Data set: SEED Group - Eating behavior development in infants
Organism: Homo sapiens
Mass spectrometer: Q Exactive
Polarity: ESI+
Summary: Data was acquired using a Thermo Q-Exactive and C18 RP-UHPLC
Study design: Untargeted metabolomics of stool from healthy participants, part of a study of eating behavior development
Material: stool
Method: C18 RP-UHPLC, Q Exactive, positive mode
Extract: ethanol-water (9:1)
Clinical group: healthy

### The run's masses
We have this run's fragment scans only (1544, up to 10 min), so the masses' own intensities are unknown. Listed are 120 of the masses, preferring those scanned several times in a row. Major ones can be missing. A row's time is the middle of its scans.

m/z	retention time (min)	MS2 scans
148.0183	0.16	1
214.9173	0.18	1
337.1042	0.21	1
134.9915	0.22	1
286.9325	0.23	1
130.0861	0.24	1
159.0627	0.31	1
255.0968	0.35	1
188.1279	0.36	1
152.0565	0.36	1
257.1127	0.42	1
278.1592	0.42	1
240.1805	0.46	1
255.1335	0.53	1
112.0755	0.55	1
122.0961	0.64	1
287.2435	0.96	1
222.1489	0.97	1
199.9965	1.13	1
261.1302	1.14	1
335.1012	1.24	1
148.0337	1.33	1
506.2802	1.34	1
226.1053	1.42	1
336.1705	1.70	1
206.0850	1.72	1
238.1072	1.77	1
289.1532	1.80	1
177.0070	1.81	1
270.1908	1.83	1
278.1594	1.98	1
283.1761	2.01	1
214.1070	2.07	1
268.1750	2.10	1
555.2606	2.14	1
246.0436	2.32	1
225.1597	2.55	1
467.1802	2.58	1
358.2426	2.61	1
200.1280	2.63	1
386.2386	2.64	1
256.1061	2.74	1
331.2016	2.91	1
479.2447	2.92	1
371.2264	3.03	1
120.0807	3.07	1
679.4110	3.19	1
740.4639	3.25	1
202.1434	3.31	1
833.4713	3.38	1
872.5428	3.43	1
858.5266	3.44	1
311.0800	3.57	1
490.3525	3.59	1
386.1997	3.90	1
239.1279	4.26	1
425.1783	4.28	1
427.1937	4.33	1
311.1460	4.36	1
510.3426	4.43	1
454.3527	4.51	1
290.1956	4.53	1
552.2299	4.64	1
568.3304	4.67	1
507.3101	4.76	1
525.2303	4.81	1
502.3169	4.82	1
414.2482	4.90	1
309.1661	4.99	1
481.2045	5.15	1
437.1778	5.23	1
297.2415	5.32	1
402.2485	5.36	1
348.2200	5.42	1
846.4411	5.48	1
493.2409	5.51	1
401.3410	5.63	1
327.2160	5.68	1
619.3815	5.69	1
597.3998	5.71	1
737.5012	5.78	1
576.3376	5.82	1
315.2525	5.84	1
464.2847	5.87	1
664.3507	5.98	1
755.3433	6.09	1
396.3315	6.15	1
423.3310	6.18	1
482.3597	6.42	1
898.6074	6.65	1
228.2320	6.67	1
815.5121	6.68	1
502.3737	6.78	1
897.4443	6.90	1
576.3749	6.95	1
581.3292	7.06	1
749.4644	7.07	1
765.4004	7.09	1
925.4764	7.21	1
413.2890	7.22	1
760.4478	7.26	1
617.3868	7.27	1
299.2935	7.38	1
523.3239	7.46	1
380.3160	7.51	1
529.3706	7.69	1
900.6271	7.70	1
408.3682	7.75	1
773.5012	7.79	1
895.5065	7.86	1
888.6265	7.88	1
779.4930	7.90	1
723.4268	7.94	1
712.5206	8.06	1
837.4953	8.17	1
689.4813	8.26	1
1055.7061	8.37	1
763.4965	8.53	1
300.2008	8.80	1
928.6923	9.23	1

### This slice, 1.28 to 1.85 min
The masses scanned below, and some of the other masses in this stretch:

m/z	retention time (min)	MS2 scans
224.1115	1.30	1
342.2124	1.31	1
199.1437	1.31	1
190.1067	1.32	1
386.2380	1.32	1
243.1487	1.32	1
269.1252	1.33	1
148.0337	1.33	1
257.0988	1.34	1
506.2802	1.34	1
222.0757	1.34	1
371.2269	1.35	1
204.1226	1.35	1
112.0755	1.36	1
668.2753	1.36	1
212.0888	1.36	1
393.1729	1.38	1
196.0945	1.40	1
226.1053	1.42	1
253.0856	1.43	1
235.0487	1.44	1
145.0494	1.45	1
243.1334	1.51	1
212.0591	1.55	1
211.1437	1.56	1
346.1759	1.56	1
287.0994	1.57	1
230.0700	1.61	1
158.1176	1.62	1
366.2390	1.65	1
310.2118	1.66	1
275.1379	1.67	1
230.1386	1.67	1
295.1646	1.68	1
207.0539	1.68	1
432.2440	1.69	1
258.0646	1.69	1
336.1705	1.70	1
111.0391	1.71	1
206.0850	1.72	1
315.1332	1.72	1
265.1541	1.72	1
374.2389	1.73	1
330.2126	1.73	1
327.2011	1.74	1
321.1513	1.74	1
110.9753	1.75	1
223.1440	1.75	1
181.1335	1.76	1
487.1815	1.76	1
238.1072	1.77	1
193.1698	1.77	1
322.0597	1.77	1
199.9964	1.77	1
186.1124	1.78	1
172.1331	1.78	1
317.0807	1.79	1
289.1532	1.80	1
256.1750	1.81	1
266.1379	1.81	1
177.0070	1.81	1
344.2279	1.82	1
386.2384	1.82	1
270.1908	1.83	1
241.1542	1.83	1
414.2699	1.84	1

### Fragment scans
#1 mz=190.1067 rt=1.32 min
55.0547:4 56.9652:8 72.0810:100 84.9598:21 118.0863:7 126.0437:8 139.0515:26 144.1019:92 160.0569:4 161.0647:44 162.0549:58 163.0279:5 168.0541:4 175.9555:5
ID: Neutral losses: CH2O2 to 144.1019. Ion formula C8H16NO4+; adduct and structure open. Estimated probability 0.98. Likely class: Carboxylic acids and derivatives. This scan alone may not settle the call.

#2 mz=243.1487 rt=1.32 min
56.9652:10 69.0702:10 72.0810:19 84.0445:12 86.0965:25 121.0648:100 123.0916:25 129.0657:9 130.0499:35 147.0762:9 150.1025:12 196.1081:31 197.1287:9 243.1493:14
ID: Peaks explained: 123.0916 C7H11N2+, 121.0648 C8H9O+, 86.0965 C5H12N+. Ion formula probably C15H19N2O+. Estimated probability 0.59.

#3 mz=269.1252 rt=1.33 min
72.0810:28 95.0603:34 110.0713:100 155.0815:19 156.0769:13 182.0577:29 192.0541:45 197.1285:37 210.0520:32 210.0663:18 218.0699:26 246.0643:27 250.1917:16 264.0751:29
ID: Neutral losses: C3H9N to 210.0520. Low-mass fragments fit 155.0815 C7H11N2O2+, 110.0713 C5H8N3+, 95.0603 C5H7N2+, 72.0810 C4H10N+.

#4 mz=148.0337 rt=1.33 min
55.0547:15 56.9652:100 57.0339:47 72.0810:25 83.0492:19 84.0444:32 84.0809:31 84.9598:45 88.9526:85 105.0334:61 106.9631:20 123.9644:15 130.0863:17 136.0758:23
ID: Unassigned.

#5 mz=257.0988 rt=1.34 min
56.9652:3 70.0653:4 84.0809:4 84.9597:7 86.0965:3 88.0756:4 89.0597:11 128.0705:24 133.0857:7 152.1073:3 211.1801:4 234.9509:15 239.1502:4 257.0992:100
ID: Low-mass fragments fit 128.0705 C6H10NO2+, 89.0597 C4H9O2+, 88.0756 C4H10NO+.

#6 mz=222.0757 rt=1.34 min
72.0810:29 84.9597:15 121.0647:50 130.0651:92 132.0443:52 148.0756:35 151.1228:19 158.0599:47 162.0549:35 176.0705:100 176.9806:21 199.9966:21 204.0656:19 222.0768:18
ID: C11H12NO4+; most likely C11H11NO4 as [M+H]+. No structure assigned. Estimated probability 0.97.

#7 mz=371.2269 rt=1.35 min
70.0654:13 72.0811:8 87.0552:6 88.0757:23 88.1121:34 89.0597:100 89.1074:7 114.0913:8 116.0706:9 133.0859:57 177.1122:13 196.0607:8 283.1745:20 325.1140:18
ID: Low-mass fragments fit 116.0706 C5H10NO2+, 89.0597 C4H9O2+, 88.1121 C5H14N+, 88.0757 C4H10NO+, 70.0654 C4H8N+.

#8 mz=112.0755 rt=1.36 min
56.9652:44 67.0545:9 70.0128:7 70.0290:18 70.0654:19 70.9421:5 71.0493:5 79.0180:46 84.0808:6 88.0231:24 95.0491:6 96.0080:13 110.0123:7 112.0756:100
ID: Neutral losses: CO to 84.0808, C2H2O to 70.0654, C3H6 to 70.0290, CH3NO to 67.0545. Peaks explained: 70.0654 C4H8N+, 70.0290 C3H4NO+. Ion formula C6H10NO+; adduct and structure open.

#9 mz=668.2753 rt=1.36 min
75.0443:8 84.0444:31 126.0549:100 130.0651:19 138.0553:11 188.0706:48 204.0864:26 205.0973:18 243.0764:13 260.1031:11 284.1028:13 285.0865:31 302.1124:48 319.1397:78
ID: Assigned product ions: 302.1124 C15H16N3O4+, 285.0865 C15H13N2O4+, 204.0864 C8H14NO5+, 188.0706 C11H10NO2+, 126.0549 C6H8NO2+, 84.0444 C4H6NO+. C29H42N5O13+; most likely C29H41N5O13 as [M+H]+. No structure assigned. Estimated probability 0.92.

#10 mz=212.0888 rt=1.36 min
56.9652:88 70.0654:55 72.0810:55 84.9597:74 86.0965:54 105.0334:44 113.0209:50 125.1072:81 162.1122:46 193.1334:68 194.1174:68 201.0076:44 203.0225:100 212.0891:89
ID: Ion formula C8H15NNaO4+; adduct and structure open. This ion alone may not settle the call.

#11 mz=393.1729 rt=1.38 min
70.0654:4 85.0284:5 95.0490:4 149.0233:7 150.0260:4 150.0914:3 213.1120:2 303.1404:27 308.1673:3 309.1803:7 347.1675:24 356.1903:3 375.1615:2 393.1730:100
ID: Neutral losses: CH2O2 to 347.1675. Ion formula probably C19H23F2N4O3+. This scan alone may not settle the call. Estimated probability 0.72.

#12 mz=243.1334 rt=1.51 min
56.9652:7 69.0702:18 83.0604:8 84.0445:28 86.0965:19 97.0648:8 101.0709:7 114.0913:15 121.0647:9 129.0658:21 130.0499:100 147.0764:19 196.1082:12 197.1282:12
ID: Neutral losses: CH2O2 to 197.1282, C5H7NO3 to 114.0913. Fragments: 147.0764 C5H11N2O3+, 130.0499 C5H8NO3+, 129.0658 C5H9N2O2+, 86.0965 C5H12N+, 84.0445 C4H6NO+, 69.0702 C5H9+. C11H19N2O4+; most likely C11H18N2O4 as [M+H]+. No structure assigned. Estimated probability 0.71. Likely class: Carboxylic acids and derivatives.

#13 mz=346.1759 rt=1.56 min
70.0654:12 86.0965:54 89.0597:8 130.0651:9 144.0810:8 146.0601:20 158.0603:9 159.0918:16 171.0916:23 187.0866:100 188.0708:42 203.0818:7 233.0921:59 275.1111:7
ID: Assigned product ions: 233.0921 C12H13N2O3+, 187.0866 C11H11N2O+. C18H24N3O4+; most likely C18H23N3O4 as [M+H]+. No structure assigned. Estimated probability 0.88. Likely class: Carboxylic acids and derivatives.

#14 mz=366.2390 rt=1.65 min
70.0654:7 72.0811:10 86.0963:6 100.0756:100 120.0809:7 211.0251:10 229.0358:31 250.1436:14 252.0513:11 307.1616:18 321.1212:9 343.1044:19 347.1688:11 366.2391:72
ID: Fragment formulas: 250.1436 C14H20NO3+, 120.0809 C8H10N+, 100.0756 C5H10NO+, 86.0963 C5H12N+, 72.0811 C4H10N+, 70.0654 C4H8N+. C19H32N3O4+; most likely C19H31N3O4 as [M+H]+. No structure assigned. Estimated probability 0.74.
Possible structures for C19H31N3O4 [M+H]+ (probability): COc1cc(CCC(=O)NCCCCNCCCNC(C)=O)ccc1O (in silico) 0.21; none of these 0.79

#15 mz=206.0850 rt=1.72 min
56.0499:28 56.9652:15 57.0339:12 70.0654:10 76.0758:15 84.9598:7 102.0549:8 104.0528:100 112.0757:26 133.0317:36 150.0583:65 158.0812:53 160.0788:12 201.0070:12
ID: Assigned ions: 158.0812 C7H12NO3+, 150.0583 C5H12NO2S+, 133.0317 C5H9O2S+, 112.0757 C6H10NO+, 104.0528 C4H10NS+, 56.0499 C3H6N+. C8H16NO3S+; most likely C8H15NO3S as [M+H]+. No structure assigned. Estimated probability 0.99. Likely class: Carboxylic acids and derivatives.
Possible structures for C8H15NO3S [M+H]+ (probability): N-propanoyl-methionine, CCC(=O)NC(CCSC)C(=O)O 0.17; none of these 0.83

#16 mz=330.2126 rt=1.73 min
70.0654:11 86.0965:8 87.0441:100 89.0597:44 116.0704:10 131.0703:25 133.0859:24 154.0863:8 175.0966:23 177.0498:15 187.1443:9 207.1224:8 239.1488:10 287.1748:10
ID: Ion formula probably C13H32NO8+. This ion alone may not settle the call. Estimated probability 0.81.

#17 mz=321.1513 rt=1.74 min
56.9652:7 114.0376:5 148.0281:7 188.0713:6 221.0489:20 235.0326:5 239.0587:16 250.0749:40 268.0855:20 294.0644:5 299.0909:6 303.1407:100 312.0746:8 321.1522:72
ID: Probably not a sample metabolite as such: calcium adduct ion, CaC12H29N2O3S+. Estimated probability 0.52.

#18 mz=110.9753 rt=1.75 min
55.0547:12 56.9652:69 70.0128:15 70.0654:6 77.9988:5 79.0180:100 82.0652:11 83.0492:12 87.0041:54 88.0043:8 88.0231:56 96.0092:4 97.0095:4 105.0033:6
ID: Unassigned.

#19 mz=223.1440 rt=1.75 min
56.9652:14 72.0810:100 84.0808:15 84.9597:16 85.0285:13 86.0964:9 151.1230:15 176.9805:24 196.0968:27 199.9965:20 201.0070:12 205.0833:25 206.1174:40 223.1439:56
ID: Neutral losses: NH3 to 206.1174. Peaks explained: 206.1174 C12H16NO2+, 151.1230 C9H15N2+, 84.0808 C5H10N+, 72.0810 C4H10N+. Ion formula probably C12H19N2O2+. Estimated probability 0.70.

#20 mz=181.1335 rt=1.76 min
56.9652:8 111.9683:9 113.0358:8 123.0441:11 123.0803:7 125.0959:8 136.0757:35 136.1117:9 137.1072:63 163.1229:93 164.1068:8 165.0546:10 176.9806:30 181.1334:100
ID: Fragments: 163.1229 C10H15N2+, 137.1072 C8H13N2+, 136.0757 C8H10NO+. Ion formula C10H17N2O+; adduct and structure open. Estimated probability 0.99.

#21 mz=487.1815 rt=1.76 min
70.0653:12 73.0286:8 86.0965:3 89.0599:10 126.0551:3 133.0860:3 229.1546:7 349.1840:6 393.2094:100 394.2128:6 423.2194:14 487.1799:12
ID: Low-mass fragments fit 89.0599 C4H9O2+, 73.0286 C3H5O2+, 70.0653 C4H8N+.

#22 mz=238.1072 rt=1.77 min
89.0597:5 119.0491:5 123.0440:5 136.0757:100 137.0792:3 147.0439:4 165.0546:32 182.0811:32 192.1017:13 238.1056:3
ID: C12H15NO4, [M+H]+, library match (level 2). SMILES OC(=O)C(Cc1ccc(O)cc1)NC(=O)CC

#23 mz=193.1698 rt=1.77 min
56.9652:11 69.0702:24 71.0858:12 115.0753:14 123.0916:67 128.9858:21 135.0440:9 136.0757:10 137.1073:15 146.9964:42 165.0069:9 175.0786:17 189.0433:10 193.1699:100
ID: Neutral losses: C4H8 to 137.1073. Ion formula probably C12H21N2+. This scan alone may not settle the call.

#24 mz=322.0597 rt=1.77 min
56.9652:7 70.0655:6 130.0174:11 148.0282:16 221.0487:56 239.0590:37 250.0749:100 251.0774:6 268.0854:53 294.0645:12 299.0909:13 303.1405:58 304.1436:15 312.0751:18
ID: Neutral losses: CO to 294.0645. Low-mass fragments fit 70.0655 C4H8N+.

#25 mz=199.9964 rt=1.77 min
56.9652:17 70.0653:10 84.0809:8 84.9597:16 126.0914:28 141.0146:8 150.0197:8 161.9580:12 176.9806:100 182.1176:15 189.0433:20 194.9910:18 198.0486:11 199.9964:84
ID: Reads as inorganic or metal-containing ion. This scan alone may not settle the call. Estimated probability 0.78.

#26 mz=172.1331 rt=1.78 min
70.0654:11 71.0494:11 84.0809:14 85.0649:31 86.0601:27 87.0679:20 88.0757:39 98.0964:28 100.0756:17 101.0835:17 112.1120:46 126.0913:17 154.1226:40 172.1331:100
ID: Assigned ions: 154.1226 C9H16NO+, 112.1120 C7H14N+, 88.0757 C4H10NO+, 85.0649 C5H9O+. C9H18NO2+; most likely C9H17NO2 as [M+H]+. No structure assigned. Estimated probability 0.85.

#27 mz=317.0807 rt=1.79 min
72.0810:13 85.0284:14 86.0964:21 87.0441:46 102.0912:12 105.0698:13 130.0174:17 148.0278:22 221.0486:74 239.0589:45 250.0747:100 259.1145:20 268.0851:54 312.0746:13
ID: Low-mass fragments fit 105.0698 C8H9+, 87.0441 C4H7O2+, 86.0964 C5H12N+, 85.0284 C4H5O2+, 72.0810 C4H10N+.

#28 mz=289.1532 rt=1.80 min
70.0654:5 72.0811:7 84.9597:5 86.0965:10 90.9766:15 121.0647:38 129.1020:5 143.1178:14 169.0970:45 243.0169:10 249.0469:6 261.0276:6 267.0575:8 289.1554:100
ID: Low-mass fragments fit 121.0647 C8H9O+, 86.0965 C5H12N+, 72.0811 C4H10N+, 70.0654 C4H8N+.

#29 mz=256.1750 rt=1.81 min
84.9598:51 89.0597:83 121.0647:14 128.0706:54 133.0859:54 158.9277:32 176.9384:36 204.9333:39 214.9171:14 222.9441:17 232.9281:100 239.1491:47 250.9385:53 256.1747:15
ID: Neutral losses: NH3 to 239.1491. Fragments: 239.1491 C10H23O6+, 121.0647 C8H9O+, 89.0597 C4H9O2+. Ion formula C10H26NO6+; adduct and structure open. Some main peaks are unassigned, so the spectrum may be mixed.

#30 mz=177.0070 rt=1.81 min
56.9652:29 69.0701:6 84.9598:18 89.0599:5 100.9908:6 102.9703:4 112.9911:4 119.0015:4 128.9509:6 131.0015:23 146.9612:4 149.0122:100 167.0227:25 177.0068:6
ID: Reads as metal adduct ion. Estimated probability 0.85.

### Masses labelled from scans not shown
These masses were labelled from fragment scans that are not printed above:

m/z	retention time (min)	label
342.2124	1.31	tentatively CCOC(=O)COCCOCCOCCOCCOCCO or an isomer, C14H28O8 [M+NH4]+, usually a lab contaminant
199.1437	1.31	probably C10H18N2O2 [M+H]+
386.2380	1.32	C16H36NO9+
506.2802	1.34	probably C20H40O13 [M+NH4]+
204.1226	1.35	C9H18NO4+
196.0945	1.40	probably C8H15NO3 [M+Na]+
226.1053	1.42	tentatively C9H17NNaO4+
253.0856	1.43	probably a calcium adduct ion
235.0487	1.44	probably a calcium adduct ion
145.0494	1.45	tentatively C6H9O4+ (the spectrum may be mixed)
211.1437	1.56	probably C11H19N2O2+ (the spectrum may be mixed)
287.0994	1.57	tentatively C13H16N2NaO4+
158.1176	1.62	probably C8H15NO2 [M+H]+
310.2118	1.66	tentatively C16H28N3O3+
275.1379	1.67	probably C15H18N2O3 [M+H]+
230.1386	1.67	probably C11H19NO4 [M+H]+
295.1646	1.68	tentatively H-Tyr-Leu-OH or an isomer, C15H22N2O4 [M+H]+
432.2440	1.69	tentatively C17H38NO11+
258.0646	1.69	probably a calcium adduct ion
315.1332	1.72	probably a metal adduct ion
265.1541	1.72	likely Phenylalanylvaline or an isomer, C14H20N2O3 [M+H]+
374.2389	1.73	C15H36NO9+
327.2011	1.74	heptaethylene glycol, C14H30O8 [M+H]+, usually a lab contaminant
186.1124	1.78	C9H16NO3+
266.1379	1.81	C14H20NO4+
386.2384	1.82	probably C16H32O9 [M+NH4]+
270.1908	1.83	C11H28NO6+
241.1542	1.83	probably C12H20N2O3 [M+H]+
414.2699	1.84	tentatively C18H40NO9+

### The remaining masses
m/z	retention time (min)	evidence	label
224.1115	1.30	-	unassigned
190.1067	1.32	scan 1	probably C8H16NO4+
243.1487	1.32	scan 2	tentatively C15H19N2O+
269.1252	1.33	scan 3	unassigned
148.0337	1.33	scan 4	unassigned
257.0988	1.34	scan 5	unassigned
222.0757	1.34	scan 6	probably C11H11NO4 [M+H]+
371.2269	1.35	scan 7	unassigned
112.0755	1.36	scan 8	probably C6H10NO+
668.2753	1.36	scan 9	probably C29H41N5O13 [M+H]+
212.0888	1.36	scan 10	probably C8H15NNaO4+
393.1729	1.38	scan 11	tentatively C19H23F2N4O3+
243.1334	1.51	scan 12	probably C11H18N2O4 [M+H]+
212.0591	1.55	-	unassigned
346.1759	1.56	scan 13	probably C18H23N3O4 [M+H]+
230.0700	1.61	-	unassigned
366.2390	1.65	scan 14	probably C19H31N3O4 [M+H]+
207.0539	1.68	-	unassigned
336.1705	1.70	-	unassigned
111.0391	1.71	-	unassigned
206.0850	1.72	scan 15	probably C8H15NO3S [M+H]+
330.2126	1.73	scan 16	tentatively C13H32NO8+
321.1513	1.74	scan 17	probably a calcium adduct ion
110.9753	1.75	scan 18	unassigned
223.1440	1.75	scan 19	tentatively C12H19N2O2+
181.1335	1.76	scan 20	C10H17N2O+
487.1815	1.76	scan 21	unassigned
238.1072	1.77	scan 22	putatively CCC(=O)NC(Cc1ccc(O)cc1)C(=O)O, C12H15NO4 [M+H]+
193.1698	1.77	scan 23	tentatively C12H21N2+
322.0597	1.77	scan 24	unassigned
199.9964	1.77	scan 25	probably an inorganic or metal-containing ion
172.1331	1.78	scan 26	probably C9H17NO2 [M+H]+
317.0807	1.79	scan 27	unassigned
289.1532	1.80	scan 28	unassigned
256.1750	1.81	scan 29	probably C10H26NO6+ (the spectrum may be mixed)
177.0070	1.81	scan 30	probably a metal adduct ion
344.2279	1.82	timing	probably [M+NH4]+ of the molecule that gives 327.2011 (heptaethylene glycol), usually a lab contaminant

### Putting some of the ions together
- At 1.74 min, 2 masses probably come from one molecule, heptaethylene glycol (C14H30O8), usually a lab contaminant: 327.2011 [M+H]+ and 344.2279 [M+NH4]+.